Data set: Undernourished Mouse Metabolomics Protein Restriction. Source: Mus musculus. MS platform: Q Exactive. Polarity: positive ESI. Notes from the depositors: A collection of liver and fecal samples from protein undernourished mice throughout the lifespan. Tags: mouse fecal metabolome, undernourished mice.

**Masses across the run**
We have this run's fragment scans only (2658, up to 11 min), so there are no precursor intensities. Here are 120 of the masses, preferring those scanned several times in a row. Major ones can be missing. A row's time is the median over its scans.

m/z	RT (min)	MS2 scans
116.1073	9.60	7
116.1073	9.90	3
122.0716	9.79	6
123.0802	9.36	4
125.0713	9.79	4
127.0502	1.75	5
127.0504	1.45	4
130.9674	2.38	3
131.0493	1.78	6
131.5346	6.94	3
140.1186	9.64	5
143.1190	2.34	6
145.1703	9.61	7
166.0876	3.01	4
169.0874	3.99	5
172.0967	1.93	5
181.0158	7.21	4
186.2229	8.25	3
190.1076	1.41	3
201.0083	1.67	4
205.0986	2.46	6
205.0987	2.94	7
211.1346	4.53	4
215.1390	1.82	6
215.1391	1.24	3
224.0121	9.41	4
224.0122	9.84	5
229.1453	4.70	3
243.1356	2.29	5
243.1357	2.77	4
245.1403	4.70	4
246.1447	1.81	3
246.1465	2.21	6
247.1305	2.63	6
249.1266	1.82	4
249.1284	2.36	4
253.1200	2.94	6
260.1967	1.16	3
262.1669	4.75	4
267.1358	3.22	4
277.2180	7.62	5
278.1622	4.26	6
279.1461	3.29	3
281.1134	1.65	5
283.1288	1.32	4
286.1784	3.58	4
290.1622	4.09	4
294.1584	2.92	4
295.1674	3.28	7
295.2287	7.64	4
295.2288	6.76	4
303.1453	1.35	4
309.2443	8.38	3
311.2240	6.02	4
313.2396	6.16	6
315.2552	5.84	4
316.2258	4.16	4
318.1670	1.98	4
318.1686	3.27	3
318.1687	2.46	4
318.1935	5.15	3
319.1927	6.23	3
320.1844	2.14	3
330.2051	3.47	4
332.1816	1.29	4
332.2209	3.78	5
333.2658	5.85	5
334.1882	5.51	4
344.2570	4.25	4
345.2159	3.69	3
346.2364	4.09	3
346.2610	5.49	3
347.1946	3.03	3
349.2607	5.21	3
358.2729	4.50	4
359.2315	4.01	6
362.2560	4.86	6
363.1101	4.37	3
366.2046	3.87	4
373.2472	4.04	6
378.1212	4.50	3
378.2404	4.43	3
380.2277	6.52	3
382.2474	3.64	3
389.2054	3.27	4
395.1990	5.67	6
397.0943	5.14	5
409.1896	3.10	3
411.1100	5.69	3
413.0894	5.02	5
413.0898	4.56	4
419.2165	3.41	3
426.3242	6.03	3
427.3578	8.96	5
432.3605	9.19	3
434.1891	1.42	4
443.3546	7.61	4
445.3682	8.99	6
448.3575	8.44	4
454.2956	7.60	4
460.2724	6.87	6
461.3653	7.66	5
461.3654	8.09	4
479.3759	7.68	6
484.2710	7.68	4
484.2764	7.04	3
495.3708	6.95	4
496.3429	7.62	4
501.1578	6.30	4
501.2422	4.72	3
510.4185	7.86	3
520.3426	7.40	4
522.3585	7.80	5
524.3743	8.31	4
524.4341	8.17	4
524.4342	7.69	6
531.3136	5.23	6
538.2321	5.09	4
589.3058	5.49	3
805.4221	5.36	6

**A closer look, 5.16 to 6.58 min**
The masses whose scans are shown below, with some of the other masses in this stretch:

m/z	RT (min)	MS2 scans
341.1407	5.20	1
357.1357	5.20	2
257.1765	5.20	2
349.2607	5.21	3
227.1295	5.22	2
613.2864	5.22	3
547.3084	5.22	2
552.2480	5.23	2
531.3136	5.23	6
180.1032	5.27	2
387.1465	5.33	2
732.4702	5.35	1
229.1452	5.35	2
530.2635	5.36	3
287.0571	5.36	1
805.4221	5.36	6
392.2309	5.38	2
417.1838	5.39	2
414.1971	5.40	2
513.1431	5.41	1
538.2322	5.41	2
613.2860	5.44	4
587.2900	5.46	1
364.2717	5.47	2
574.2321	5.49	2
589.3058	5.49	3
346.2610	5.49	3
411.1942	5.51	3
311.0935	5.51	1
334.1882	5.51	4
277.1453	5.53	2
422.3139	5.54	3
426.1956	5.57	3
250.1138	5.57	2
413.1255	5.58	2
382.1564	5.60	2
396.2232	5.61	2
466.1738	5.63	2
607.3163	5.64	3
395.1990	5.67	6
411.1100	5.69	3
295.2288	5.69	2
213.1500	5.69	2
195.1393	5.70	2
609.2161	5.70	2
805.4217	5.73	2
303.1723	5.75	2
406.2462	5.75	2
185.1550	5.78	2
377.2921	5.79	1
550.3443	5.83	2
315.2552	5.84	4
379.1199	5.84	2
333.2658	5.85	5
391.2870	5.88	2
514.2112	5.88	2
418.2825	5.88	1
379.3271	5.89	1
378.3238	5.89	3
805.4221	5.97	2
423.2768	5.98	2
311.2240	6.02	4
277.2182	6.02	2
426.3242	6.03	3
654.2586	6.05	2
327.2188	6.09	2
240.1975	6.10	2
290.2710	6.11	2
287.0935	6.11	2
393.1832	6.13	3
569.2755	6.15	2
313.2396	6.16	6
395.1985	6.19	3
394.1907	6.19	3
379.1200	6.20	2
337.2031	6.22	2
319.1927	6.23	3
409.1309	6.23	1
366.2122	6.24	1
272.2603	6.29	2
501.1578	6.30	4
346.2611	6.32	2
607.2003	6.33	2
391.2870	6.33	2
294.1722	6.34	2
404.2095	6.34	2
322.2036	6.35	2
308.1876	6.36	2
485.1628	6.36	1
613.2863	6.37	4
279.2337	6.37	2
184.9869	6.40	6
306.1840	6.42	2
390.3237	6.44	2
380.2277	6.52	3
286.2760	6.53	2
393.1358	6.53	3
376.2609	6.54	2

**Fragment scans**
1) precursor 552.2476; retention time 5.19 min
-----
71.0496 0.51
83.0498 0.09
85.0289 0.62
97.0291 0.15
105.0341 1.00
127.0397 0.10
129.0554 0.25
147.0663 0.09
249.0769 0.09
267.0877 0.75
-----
Likely formula C27H34O11 ([M+NH4]+, ion C27H38NO11+). Confidence 0.99. Class: Organooxygen compounds.
Peaks:
- 71.0496: C4H7O+
- 83.0498: C5H7O+
- 85.0289: C4H5O2+
- 97.0291: C5H5O2+
- 105.0341: C7H5O+
- 127.0397: C6H7O3+
- 129.0554: C6H9O3+
- 147.0663: C6H11O4+
- 249.0769: C13H13O5+
- 267.0877: C13H15O6+

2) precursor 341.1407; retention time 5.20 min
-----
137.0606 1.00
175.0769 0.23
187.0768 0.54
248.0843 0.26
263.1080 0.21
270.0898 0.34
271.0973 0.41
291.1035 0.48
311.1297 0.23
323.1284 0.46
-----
Ion formula C20H21O5+; adduct and structure open. Confidence 1.00.
Peaks:
- 137.0606: C8H9O2+
- 175.0769: C11H11O2+
- 187.0768: C12H11O2+
- 248.0843: C17H12O2+•
- 263.1080: C18H15O2+ (C2H6O3 lost)
- 270.0898: C16H14O4+•
- 271.0973: C16H15O4+ (C4H6O lost)
- 291.1035: C19H15O3+
- 311.1297: C19H19O4+ (CH2O lost)
- 323.1284: C20H19O4+ (H2O lost)

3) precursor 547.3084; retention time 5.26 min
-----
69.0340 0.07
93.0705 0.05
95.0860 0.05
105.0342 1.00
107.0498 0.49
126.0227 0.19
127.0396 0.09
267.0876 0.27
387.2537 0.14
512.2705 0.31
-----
Tentative composition C26H47N2O8S+. This ion alone may not settle the call. Confidence 0.56.
Peaks:
- 69.0340: C4H5O+
- 93.0705: C7H9+
- 95.0860: C7H11+
- 105.0342: C7H5O+
- 107.0498: C7H7O+
- 126.0227: C2H8NO3S+
- 127.0396: C6H7O3+
- 267.0876: C13H15O6+
- 387.2537: C24H35O4+
- 512.2705: C26H42NO7S+ (H2O + NH3 lost)

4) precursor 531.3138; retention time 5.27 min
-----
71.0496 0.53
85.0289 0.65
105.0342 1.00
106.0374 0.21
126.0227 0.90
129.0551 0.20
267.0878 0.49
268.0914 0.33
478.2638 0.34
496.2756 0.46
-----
Likely formula C26H43NO7S ([M+NH4]+, ion C26H47N2O7S+). Confidence 0.91. Class: Steroids and steroid derivatives. This scan alone may not settle the call.
Possible structures for C26H43NO7S [M+NH4]+ (probability):
- 0.13 CC(CCC(=O)NCCS(=O)(=O)O)C1CCC2C3C(=O)C(O)C4CC(O)CCC4(C)C3CCC12C (in silico)
- 0.13 7-oxo-taurodeoxycholate, CC(CCC(=O)NCCS(=O)(=O)O)C1CCC2C3C(=O)CC4CC(O)CCC4(C)C3CC(O)C12C
- 0.74 other
Peaks:
- 71.0496: C4H7O+
- 85.0289: C4H5O2+
- 105.0342: C7H5O+
- 126.0227: C2H8NO3S+
- 129.0551: C6H9O3+
- 267.0878: C13H15O6+
- 478.2638: C26H40NO5S+ (2 H2O + NH3 lost)
- 496.2756: C26H42NO6S+ (H2O + NH3 lost)

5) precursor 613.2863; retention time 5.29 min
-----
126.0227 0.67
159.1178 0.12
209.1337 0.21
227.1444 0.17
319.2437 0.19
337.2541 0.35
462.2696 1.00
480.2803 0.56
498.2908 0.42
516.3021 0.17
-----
Tentatively 3-Sulfocholyltaurine, CC(CCC(=O)NCCS(=O)(=O)O)C1CCC2C3C(O)CC4CC(OS(=O)(=O)O)CCC4(C)C3CC(O)C12C or a related isomer (C26H45NO10S2, [M+NH4]+). Confidence 0.52. Class: Steroids and steroid derivatives.
Possible structures for C26H45NO10S2 [M+NH4]+ (probability):
- 0.26 3-Sulfocholyltaurine, CC(CCC(=O)NCCS(=O)(=O)O)C1CCC2C3C(O)CC4CC(OS(=O)(=O)O)CCC4(C)C3CC(O)C12C
- 0.16 CC(CCC(=O)NCCS(=O)(=O)O)C1CCC2C3C(OS(=O)(=O)O)CC4CC(O)CCC4(C)C3CC(O)C12C
- 0.58 other
Peaks:
- 126.0227: C2H8NO3S+
- 159.1178: C12H15+
- 227.1444: C16H19O+
- 480.2803: C22H42NO10+
- 516.3021: C26H46NO7S+ (H3NO3S lost)

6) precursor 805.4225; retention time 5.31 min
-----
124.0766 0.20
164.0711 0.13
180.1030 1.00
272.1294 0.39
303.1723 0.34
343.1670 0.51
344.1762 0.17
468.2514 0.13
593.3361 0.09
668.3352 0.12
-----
Fragments with one fitting formula: 124.0766 C7H10NO+. Formula: undetermined. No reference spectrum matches.

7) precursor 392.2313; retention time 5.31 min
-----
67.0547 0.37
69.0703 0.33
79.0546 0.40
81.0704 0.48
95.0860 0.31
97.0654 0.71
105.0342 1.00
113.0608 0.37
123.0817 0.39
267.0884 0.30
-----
Tentative composition C18H34NO8+. Confidence 0.53.
Peaks:
- 67.0547: C5H7+
- 69.0703: C5H9+
- 79.0546: C6H7+
- 81.0704: C6H9+
- 95.0860: C7H11+
- 97.0654: C6H9O+
- 105.0342: C7H5O+
- 113.0608: C6H9O2+
- 123.0817: C8H11O+

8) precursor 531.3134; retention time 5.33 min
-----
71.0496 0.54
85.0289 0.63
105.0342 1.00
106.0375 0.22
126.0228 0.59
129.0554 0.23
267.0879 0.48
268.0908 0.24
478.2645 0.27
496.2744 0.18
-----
Likely formula C26H43NO7S ([M+NH4]+, ion C26H47N2O7S+). Confidence 0.89. Class: Steroids and steroid derivatives. This scan alone may not settle the call.
Possible structures for C26H43NO7S [M+NH4]+ (probability):
- 0.10 7-oxo-taurodeoxycholate, CC(CCC(=O)NCCS(=O)(=O)O)C1CCC2C3C(=O)CC4CC(O)CCC4(C)C3CC(O)C12C
- 0.90 other
Peaks:
- 71.0496: C4H7O+
- 85.0289: C4H5O2+
- 105.0342: C7H5O+
- 126.0228: C2H8NO3S+
- 129.0554: C6H9O3+
- 267.0879: C13H15O6+
- 478.2645: C26H40NO5S+ (2 H2O + NH3 lost)
- 496.2744: C26H42NO6S+ (H2O + NH3 lost)

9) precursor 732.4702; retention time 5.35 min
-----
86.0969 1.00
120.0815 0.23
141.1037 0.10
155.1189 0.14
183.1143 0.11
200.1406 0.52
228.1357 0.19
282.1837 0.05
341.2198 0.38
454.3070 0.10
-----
Likely formula C37H61N7O8 ([M+H]+, ion C37H62N7O8+). Confidence 0.99.
Peaks:
- 86.0969: C5H12N+
- 120.0815: C8H10N+
- 141.1037: C7H13N2O+
- 155.1189: C8H15N2O+
- 183.1143: C9H15N2O2+
- 200.1406: C9H18N3O2+
- 228.1357: C10H18N3O3+
- 282.1837: C14H24N3O3+

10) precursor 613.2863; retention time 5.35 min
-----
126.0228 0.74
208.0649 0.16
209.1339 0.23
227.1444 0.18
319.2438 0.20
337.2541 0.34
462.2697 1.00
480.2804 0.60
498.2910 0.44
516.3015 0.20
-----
Tentatively 3-Sulfocholyltaurine, CC(CCC(=O)NCCS(=O)(=O)O)C1CCC2C3C(O)CC4CC(OS(=O)(=O)O)CCC4(C)C3CC(O)C12C or a related isomer (C26H45NO10S2, [M+NH4]+). Confidence 0.52. Class: Steroids and steroid derivatives.
Possible structures for C26H45NO10S2 [M+NH4]+ (probability):
- 0.26 3-Sulfocholyltaurine, CC(CCC(=O)NCCS(=O)(=O)O)C1CCC2C3C(O)CC4CC(OS(=O)(=O)O)CCC4(C)C3CC(O)C12C
- 0.16 CC(CCC(=O)NCCS(=O)(=O)O)C1CCC2C3C(OS(=O)(=O)O)CC4CC(O)CCC4(C)C3CC(O)C12C
- 0.58 other
Peaks:
- 126.0228: C2H8NO3S+
- 208.0649: C7H14NO4S+
- 227.1444: C16H19O+
- 462.2697: C22H40NO9+
- 480.2804: C22H42NO10+
- 516.3015: C26H46NO7S+ (H3NO3S lost)

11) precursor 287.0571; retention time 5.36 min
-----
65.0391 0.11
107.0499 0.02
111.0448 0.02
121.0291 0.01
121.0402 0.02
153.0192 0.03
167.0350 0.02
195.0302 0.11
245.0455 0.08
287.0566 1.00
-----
Ion formula C15H11O6+; adduct and structure open. Confidence 1.00.
Peaks:
- 65.0391: C5H5+
- 107.0499: C7H7O+
- 121.0291: C7H5O2+
- 153.0192: C7H5O4+
- 167.0350: C8H7O4+
- 195.0302: C9H7O5+ (C6H4O lost)
- 245.0455: C13H9O5+ (C2H2O lost)
- 287.0566: C15H11O6+ precursor

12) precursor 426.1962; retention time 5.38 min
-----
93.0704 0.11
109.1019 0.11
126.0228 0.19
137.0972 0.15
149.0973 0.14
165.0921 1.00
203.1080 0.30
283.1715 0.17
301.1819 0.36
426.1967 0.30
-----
Likely formula C21H31NO6S ([M+H]+, ion C21H32NO6S+). Confidence 0.80.
Peaks:
- 93.0704: C7H9+
- 109.1019: C8H13+
- 126.0228: C2H8NO3S+
- 137.0972: C9H13O+
- 149.0973: C10H13O+
- 165.0921: C10H13O2+
- 203.1080: C13H15O2+
- 283.1715: C19H23O2+
- 301.1819: C19H25O3+
- 426.1967: C21H32NO6S+ precursor

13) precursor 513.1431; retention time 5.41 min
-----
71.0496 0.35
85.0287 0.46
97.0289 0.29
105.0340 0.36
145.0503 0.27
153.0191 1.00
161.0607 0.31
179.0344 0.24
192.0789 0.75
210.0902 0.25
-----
Likely formula C26H24O11 ([M+H]+, ion C26H25O11+). Confidence 0.75.
Possible structures for C26H24O11 [M+H]+ (probability):
- 0.07 COc1cc(C2Oc3cccc(C4Oc5cc(O)cc(O)c5C(=O)C4O)c3OC2CO)cc(OC)c1O
- 0.04 COc1cc(C2Oc3c(OC)cc4c(=O)c5c(OC)cc(O)cc5oc4c3OC2CO)cc(OC)c1O
- 0.04 COc1cc(C2Oc3c(cccc3C3Oc4cc(O)cc(O)c4C(=O)C3O)OC2CO)cc(OC)c1O
- 0.85 other
Peaks:
- 71.0496: C4H7O+
- 85.0287: C4H5O2+
- 97.0289: C5H5O2+
- 105.0340: C7H5O+
- 145.0503: C6H9O4+
- 153.0191: C7H5O4+
- 161.0607: C10H9O2+
- 179.0344: C9H7O4+
- 192.0789: C11H12O3+•
- 210.0902: C11H14O4+•

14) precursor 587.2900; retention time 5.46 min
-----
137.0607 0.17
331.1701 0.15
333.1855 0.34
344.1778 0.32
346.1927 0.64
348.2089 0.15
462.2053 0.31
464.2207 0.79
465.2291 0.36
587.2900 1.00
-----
Likely formula C33H38N4O6 ([M+H]+, ion C33H39N4O6+). Confidence 0.96. Class: Tetrapyrroles and derivatives.
Possible structures for C33H38N4O6 [M+H]+ (probability):
- 0.49 C=CC1=C(C)C(Cc2[nH]c(C=c3[nH]c(=CC4=NC(=O)C(C)C4=CC)c(C)c3CCC(=O)O)c(CCC(=O)O)c2C)NC1=O
- 0.51 other
Peaks:
- 137.0607: C8H9O2+
- 331.1701: C23H23O2+
- 344.1778: C22H22N3O+
- 346.1927: C22H24N3O+
- 348.2089: C22H26N3O+
- 462.2053: C26H28N3O5+
- 464.2207: C26H30N3O5+
- 587.2900: C33H39N4O6+ precursor

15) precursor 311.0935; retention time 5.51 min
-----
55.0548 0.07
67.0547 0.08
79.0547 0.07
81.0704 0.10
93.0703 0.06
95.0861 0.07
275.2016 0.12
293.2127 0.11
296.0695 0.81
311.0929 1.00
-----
Tentative composition C18H15O5+. Confidence 0.90.
Peaks:
- 55.0548: C4H7+
- 67.0547: C5H7+
- 79.0547: C6H7+
- 81.0704: C6H9+
- 93.0703: C7H9+
- 296.0695: C17H12O5+•
- 311.0929: C18H15O5+ precursor

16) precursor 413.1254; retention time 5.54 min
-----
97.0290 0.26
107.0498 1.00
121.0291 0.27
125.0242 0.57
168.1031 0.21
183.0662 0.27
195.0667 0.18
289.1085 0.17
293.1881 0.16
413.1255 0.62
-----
Likely formula C22H20O8 ([M+H]+, ion C22H21O8+). Confidence 0.92.
Peaks:
- 97.0290: C5H5O2+
- 107.0498: C7H7O+
- 121.0291: C7H5O2+
- 125.0242: C6H5O3+
- 183.0662: C9H11O4+
- 195.0667: C10H11O4+
- 289.1085: C16H17O5+
- 413.1255: C22H21O8+ precursor

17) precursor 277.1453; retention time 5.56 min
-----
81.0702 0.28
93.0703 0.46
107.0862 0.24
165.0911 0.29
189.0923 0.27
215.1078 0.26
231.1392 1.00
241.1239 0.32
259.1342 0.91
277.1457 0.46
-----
Ion formula C16H21O4+; adduct and structure open. Confidence 0.99.
Possible structures (probability):
- 0.11 CC1=C(C)C(=O)C(CCC2(C)CCC(=O)O2)=C(C)C1=O as [M+H]+
- 0.07 CC(=CCC1=C(C)C(=O)C(C)=C(C)C1=O)CCC(=O)O as [M+H]+
- 0.06 Tocopheronic acid, CC1=C(C)C(=O)C(CCC(C)(O)CCC(=O)O)=C(C)C1=O as [M+H-H2O]+
- 0.76 other
Peaks:
- 81.0702: C6H9+
- 93.0703: C7H9+
- 107.0862: C8H11+
- 165.0911: C10H13O2+
- 189.0923: C12H13O2+ (C4H8O2 lost)
- 215.1078: C14H15O2+ (C2H6O2 lost)
- 231.1392: C15H19O2+ (CH2O2 lost)
- 241.1239: C16H17O2+ (2 H2O lost)
- 259.1342: C16H19O3+ (H2O lost)
- 277.1457: C16H21O4+ precursor

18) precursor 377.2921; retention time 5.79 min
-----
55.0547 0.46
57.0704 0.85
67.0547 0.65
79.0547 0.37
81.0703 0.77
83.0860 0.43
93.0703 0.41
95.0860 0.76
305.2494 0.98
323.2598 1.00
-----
Likely formula C20H40O6 ([M+H]+, ion C20H41O6+). Confidence 0.95. Class: Fatty Acyls.
Peaks:
- 55.0547: C4H7+
- 57.0704: C4H9+
- 67.0547: C5H7+
- 79.0547: C6H7+
- 81.0703: C6H9+
- 83.0860: C6H11+
- 93.0703: C7H9+
- 95.0860: C7H11+
- 305.2494: C20H33O2+
- 323.2598: C20H35O3+ (3 H2O lost)

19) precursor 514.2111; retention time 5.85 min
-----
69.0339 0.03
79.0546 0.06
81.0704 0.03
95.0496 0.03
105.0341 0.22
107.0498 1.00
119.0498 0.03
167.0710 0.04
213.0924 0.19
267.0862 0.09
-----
Likely formula C27H28O9 ([M+NH4]+, ion C27H32NO9+). Confidence 0.97. Class: Organooxygen compounds.
Peaks:
- 79.0546: C6H7+
- 105.0341: C7H5O+
- 107.0498: C7H7O+
- 167.0710: C9H11O3+
- 213.0924: C14H13O2+

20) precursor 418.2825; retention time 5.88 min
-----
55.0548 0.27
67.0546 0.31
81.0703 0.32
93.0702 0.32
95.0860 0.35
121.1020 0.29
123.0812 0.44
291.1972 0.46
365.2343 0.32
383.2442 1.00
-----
Likely formula C21H36O7 ([M+NH4]+, ion C21H40NO7+). Confidence 0.94.
Peaks:
- 55.0548: C4H7+
- 67.0546: C5H7+
- 81.0703: C6H9+
- 93.0702: C7H9+
- 95.0860: C7H11+
- 121.1020: C9H13+
- 123.0812: C8H11O+
- 291.1972: C18H27O3+
- 365.2343: C21H33O5+ (2 H2O + NH3 lost)
- 383.2442: C21H35O6+ (H2O + NH3 lost)

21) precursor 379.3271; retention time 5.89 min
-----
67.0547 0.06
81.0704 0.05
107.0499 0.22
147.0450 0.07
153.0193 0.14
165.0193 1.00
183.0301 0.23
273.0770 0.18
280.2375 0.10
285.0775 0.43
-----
Tentative composition C20H44NO5+. The selected precursor is its M+1 isotope peak.

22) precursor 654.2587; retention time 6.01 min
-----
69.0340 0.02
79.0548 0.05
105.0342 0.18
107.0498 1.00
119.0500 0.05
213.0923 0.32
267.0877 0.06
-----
Ranked ion formulas (unconfirmed): C34H40NO12+, score 0.23. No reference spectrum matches.

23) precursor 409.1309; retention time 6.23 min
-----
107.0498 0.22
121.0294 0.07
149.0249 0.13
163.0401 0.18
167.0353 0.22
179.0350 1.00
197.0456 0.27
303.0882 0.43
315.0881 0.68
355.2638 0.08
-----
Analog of 2',4'-dihydroxy-3'-(2-hydroxy benzyl)-6'-methoxy chalcone (COc1cc(O)c(Cc2ccccc2O)c(O)c1C(=O)C=Cc1ccccc1); mass difference +31.9898, +O2. Likely C23H20O7, observed as [M+H]+. Suggests two more oxygens. Treat the relationship as a lead only.
Peaks:
- 107.0498: C7H7O+
- 121.0294: C7H5O2+
- 149.0249: C8H5O3+
- 163.0401: C9H7O3+
- 167.0353: C8H7O4+
- 179.0350: C9H7O4+
- 197.0456: C9H9O5+
- 303.0882: C16H15O6+
- 315.0881: C17H15O6+ (C6H6O lost)

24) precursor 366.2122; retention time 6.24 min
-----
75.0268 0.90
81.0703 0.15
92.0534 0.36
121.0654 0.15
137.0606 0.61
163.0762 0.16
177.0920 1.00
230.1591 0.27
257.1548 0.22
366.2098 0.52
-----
Likely formula C20H31NO3S ([M+H]+, ion C20H32NO3S+). Confidence 0.97.
Possible structures for C20H31NO3S [M+H]+ (probability):
- 0.16 CSCCNC(=O)C(C)CCCC1(C)CCc2cc(O)cc(C)c2O1 (in silico)
- 0.84 other
Peaks:
- 75.0268: C3H7S+
- 81.0703: C6H9+
- 92.0534: C3H10NS+
- 121.0654: C8H9O+
- 137.0606: C8H9O2+
- 163.0762: C10H11O2+
- 177.0920: C11H13O2+
- 230.1591: C12H24NOS+
- 257.1548: C17H21O2+
- 366.2098: C20H32NO3S+ precursor

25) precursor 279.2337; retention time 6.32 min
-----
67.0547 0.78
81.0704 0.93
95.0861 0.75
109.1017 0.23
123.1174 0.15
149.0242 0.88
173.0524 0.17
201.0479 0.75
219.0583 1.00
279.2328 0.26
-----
Ion formula C18H31O2+; adduct and structure open. Confidence 0.99. Class: Fatty Acyls.
Peaks:
- 67.0547: C5H7+
- 81.0704: C6H9+
- 95.0861: C7H11+
- 109.1017: C8H13+
- 123.1174: C9H15+
- 279.2328: C18H31O2+ precursor

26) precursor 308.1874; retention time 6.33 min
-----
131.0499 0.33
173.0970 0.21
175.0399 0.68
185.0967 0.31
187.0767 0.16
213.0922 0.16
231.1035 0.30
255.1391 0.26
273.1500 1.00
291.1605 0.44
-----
Likely formula C17H22O4 ([M+NH4]+, ion C17H26NO4+). Confidence 0.97.
Possible structures for C17H22O4 [M+NH4]+ (probability):
- 0.33 Annullatin D, CCCCC1OC(=O)c2c1ccc1c2OC(C(C)(C)O)C1
- 0.67 other
Peaks:
- 131.0499: C9H7O+
- 173.0970: C12H13O+
- 213.0922: C14H13O2+
- 231.1035: C14H15O3+
- 255.1391: C17H19O2+ (2 H2O + NH3 lost)
- 273.1500: C17H21O3+ (H2O + NH3 lost)
- 291.1605: C17H23O4+ (NH3 lost)

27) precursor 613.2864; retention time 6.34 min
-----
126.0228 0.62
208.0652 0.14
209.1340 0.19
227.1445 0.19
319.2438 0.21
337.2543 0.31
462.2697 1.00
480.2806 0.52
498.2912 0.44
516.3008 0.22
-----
Tentatively 3-Sulfocholyltaurine, CC(CCC(=O)NCCS(=O)(=O)O)C1CCC2C3C(O)CC4CC(OS(=O)(=O)O)CCC4(C)C3CC(O)C12C or a related isomer (C26H45NO10S2, [M+NH4]+). Confidence 0.52. Class: Steroids and steroid derivatives.
Possible structures for C26H45NO10S2 [M+NH4]+ (probability):
- 0.26 3-Sulfocholyltaurine, CC(CCC(=O)NCCS(=O)(=O)O)C1CCC2C3C(O)CC4CC(OS(=O)(=O)O)CCC4(C)C3CC(O)C12C
- 0.16 CC(CCC(=O)NCCS(=O)(=O)O)C1CCC2C3C(OS(=O)(=O)O)CC4CC(O)CCC4(C)C3CC(O)C12C
- 0.58 other
Peaks:
- 126.0228: C2H8NO3S+
- 208.0652: C7H14NO4S+
- 227.1445: C16H19O+
- 462.2697: C22H40NO9+
- 480.2806: C22H42NO10+
- 516.3008: C26H46NO7S+ (H3NO3S lost)

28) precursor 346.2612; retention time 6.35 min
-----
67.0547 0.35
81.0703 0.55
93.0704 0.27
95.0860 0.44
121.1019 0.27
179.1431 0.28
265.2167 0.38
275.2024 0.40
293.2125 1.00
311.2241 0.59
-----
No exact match. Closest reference: alprostadil, CCCCCC(O)C=CC1C(O)CC(=O)C1CCCCCCC(=O)O ([M+NH4]+ 372.2744), shifted by -26.0157 (-C2H2). That gives C18H32O5 ([M+NH4]+). The formula is firmer than the structure.
Peaks:
- 67.0547: C5H7+
- 81.0703: C6H9+
- 93.0704: C7H9+
- 95.0860: C7H11+
- 121.1019: C9H13+
- 265.2167: C17H29O2+
- 275.2024: C18H27O2+
- 293.2125: C18H29O3+ (2 H2O + NH3 lost)
- 311.2241: C18H31O4+ (H2O + NH3 lost)

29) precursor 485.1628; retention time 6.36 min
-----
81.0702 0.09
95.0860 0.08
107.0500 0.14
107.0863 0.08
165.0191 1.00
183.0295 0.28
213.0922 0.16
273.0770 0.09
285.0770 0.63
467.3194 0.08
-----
Tentative composition C29H25O7+. Confidence 0.54.
Peaks:
- 81.0702: C6H9+
- 95.0860: C7H11+
- 107.0500: C7H7O+
- 107.0863: C8H11+
- 165.0191: C8H5O4+
- 183.0295: C8H7O5+
- 213.0922: C14H13O2+
- 273.0770: C15H13O5+
- 285.0770: C16H13O5+

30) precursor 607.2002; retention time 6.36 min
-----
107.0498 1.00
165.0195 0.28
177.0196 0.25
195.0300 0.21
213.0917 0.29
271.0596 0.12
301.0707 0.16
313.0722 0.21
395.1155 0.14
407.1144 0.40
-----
Likely formula C36H30O9 ([M+H]+, ion C36H31O9+). Confidence 0.82.
Peaks:
- 107.0498: C7H7O+
- 165.0195: C8H5O4+
- 177.0196: C9H5O4+
- 195.0300: C9H7O5+
- 213.0917: C14H13O2+
- 301.0707: C16H13O6+
- 313.0722: C17H13O6+
- 395.1155: C22H19O7+
- 407.1144: C23H19O7+

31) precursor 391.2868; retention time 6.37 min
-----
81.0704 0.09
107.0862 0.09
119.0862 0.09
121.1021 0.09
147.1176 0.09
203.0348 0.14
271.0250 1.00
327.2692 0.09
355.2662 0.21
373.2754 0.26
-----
Ion formula C24H39O4+; adduct and structure open.

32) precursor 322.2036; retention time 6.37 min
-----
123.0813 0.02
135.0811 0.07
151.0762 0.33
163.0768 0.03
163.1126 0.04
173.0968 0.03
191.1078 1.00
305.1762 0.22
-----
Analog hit: [4-(4-methoxyphenyl)oxan-4-yl]-piperidin-1-ylmethanone | COc1ccc(C2(C(=O)N3CCCCC3)CCOCC2)cc1 | [M+H]+ | delta +18.0106 | +H2O. That gives C18H28NO4+. The scaffold is a hypothesis.
Peaks:
- 123.0813: C8H11O+
- 135.0811: C9H11O+
- 151.0762: C9H11O2+
- 163.0768: C10H11O2+
- 163.1126: C11H15O+
- 173.0968: C12H13O+
- 191.1078: C12H15O2+

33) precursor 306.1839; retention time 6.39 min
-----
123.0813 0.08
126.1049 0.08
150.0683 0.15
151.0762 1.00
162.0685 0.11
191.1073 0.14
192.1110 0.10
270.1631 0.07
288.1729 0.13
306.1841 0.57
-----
Mass differences fit H2O to 288.1729. Ranked ion formulas (unconfirmed): C16H24N3O3+, score 0.51; C14H29NO4P+, score 0.09. Top candidate: [M+H]+ of C16H23N3O3. Assuming C16H24N3O3+: fragment formulas: 288.1729 C16H22N3O2+, 270.1631 C16H20N3O+, 191.1073 C12H15O2+, 151.0762 C9H11O2+, 123.0813 C8H11O+. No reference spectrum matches.

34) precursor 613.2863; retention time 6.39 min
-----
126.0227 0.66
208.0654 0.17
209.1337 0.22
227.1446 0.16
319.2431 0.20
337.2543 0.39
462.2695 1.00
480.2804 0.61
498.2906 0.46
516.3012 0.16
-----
Tentatively 3-Sulfocholyltaurine, CC(CCC(=O)NCCS(=O)(=O)O)C1CCC2C3C(O)CC4CC(OS(=O)(=O)O)CCC4(C)C3CC(O)C12C or a related isomer (C26H45NO10S2, [M+NH4]+). Confidence 0.52. Class: Steroids and steroid derivatives.
Possible structures for C26H45NO10S2 [M+NH4]+ (probability):
- 0.26 3-Sulfocholyltaurine, CC(CCC(=O)NCCS(=O)(=O)O)C1CCC2C3C(O)CC4CC(OS(=O)(=O)O)CCC4(C)C3CC(O)C12C
- 0.16 CC(CCC(=O)NCCS(=O)(=O)O)C1CCC2C3C(OS(=O)(=O)O)CC4CC(O)CCC4(C)C3CC(O)C12C
- 0.58 other
Peaks:
- 126.0227: C2H8NO3S+
- 208.0654: C7H14NO4S+
- 227.1446: C16H19O+
- 480.2804: C22H42NO10+
- 516.3012: C26H46NO7S+ (H3NO3S lost)

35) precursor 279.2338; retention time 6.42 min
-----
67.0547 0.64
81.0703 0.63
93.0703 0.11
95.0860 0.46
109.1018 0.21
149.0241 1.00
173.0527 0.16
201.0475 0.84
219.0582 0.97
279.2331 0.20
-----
Ion formula C18H31O2+; adduct and structure open.

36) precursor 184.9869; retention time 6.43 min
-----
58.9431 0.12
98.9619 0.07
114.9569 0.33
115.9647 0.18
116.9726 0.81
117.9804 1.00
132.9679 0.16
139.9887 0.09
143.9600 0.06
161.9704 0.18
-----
Reads as inorganic or metal-containing ion. Confidence 0.80.

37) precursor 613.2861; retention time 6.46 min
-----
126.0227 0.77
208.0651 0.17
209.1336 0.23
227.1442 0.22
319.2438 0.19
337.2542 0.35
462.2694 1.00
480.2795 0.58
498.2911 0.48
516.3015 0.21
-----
Tentatively 3-Sulfocholyltaurine, CC(CCC(=O)NCCS(=O)(=O)O)C1CCC2C3C(O)CC4CC(OS(=O)(=O)O)CCC4(C)C3CC(O)C12C or a related isomer (C26H45NO10S2, [M+NH4]+). Confidence 0.52.
Possible structures for C26H45NO10S2 [M+NH4]+ (probability):
- 0.26 3-Sulfocholyltaurine, CC(CCC(=O)NCCS(=O)(=O)O)C1CCC2C3C(O)CC4CC(OS(=O)(=O)O)CCC4(C)C3CC(O)C12C
- 0.16 CC(CCC(=O)NCCS(=O)(=O)O)C1CCC2C3C(OS(=O)(=O)O)CC4CC(O)CCC4(C)C3CC(O)C12C
- 0.58 other
Peaks:
- 126.0227: C2H8NO3S+
- 208.0651: C7H14NO4S+
- 227.1442: C16H19O+
- 516.3015: C26H46NO7S+ (H3NO3S lost)

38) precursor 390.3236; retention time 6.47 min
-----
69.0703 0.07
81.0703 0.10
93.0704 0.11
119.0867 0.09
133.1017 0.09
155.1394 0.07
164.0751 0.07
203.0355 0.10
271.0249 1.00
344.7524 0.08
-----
Fragments with one fitting formula: 133.1017 C10H13+, 119.0867 C9H11+, 93.0704 C7H9+, 81.0703 C6H9+, 69.0703 C5H9+. Formula: undetermined. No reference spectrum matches.

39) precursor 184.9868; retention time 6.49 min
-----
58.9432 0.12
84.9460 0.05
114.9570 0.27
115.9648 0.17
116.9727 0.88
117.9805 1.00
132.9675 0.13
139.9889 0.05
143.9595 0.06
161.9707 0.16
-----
Reads as inorganic or metal-containing ion. Confidence 0.80.

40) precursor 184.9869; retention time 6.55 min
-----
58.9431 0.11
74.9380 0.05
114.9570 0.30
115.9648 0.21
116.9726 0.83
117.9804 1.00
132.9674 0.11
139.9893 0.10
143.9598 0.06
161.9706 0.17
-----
Reads as inorganic or metal-containing ion. Confidence 0.80.

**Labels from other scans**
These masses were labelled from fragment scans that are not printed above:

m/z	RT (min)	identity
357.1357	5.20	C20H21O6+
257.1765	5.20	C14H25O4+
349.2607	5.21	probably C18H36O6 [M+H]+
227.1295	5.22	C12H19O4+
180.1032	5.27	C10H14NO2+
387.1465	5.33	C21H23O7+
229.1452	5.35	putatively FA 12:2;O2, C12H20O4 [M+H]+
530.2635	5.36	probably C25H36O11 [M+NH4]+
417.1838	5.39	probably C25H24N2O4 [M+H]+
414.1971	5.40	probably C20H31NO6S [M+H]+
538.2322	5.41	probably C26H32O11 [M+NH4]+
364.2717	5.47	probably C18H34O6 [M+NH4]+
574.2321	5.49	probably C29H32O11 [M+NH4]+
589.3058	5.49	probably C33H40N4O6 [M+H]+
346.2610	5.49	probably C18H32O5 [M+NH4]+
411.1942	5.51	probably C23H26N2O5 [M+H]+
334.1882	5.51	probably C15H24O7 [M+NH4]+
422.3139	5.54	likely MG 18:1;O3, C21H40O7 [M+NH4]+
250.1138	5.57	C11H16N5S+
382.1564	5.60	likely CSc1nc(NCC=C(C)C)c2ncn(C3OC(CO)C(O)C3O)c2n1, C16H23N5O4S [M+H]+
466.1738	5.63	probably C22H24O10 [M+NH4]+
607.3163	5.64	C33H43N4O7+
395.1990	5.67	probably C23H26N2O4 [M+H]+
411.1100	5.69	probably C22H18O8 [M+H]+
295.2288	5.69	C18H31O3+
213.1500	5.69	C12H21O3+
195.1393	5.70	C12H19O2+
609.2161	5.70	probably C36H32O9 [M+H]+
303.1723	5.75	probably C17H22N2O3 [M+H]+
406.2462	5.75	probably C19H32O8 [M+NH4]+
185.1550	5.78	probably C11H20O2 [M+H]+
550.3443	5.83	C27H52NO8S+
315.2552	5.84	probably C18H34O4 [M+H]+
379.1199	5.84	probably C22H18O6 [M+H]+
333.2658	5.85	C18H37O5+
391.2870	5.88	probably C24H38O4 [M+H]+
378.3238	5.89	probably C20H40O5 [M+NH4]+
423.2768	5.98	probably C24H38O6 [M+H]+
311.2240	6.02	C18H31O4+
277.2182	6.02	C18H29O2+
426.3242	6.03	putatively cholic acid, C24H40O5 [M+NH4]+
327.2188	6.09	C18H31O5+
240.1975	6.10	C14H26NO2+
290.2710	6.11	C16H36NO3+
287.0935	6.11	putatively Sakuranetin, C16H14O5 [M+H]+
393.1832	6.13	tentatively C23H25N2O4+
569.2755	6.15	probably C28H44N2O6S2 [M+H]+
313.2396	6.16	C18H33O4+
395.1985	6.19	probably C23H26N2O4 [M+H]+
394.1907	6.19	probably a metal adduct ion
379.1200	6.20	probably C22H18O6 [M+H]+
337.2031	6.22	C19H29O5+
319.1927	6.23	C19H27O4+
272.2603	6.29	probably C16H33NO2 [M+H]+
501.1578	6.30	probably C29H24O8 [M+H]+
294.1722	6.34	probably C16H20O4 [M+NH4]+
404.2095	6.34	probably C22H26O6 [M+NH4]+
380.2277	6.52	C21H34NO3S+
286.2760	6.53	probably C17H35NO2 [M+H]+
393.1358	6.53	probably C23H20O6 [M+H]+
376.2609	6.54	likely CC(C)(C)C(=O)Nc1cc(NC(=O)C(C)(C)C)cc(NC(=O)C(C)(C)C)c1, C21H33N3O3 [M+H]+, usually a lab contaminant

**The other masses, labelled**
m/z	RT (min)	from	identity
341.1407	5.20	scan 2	C20H21O5+
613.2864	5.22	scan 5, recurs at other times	tentatively 3-Sulfocholyltaurine or an isomer, C26H45NO10S2 [M+NH4]+ (perhaps background, or a peak's tail)
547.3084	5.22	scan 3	tentatively C26H47N2O8S+
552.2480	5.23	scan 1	probably C27H34O11 [M+NH4]+
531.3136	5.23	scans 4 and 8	probably C26H43NO7S [M+NH4]+
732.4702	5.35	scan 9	probably C37H61N7O8 [M+H]+
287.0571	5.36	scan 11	C15H11O6+
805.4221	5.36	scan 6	no label
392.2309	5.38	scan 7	tentatively C18H34NO8+
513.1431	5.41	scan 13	probably C26H24O11 [M+H]+
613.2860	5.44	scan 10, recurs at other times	tentatively 3-Sulfocholyltaurine or an isomer, C26H45NO10S2 [M+NH4]+ (perhaps background, or a peak's tail)
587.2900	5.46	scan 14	probably C33H38N4O6 [M+H]+
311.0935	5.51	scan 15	tentatively C18H15O5+
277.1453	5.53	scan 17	C16H21O4+
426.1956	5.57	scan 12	probably C21H31NO6S [M+H]+
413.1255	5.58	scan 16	probably C22H20O8 [M+H]+
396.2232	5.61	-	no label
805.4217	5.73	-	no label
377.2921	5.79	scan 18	probably C20H40O6 [M+H]+
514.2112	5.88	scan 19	probably C27H28O9 [M+NH4]+
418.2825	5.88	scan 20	probably C21H36O7 [M+NH4]+
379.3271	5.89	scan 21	perhaps an isotope peak of C20H44NO5+
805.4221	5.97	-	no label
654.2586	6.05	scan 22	no label
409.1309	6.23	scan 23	probably C23H20O7 [M+H]+
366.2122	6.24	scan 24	probably C20H31NO3S [M+H]+
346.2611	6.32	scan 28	probably C18H32O5 [M+NH4]+
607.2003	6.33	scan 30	probably C36H30O9 [M+H]+
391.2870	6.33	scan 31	probably C24H39O4+
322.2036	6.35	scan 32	C18H28NO4+
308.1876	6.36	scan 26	probably C17H22O4 [M+NH4]+
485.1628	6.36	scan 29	tentatively C29H25O7+
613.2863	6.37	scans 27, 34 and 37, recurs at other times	tentatively 3-Sulfocholyltaurine or an isomer, C26H45NO10S2 [M+NH4]+ (perhaps background, or a peak's tail)
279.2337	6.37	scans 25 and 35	C18H31O2+
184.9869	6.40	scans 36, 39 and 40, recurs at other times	probably an inorganic or metal-containing ion (perhaps background, or a peak's tail)
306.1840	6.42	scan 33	no label
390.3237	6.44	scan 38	no label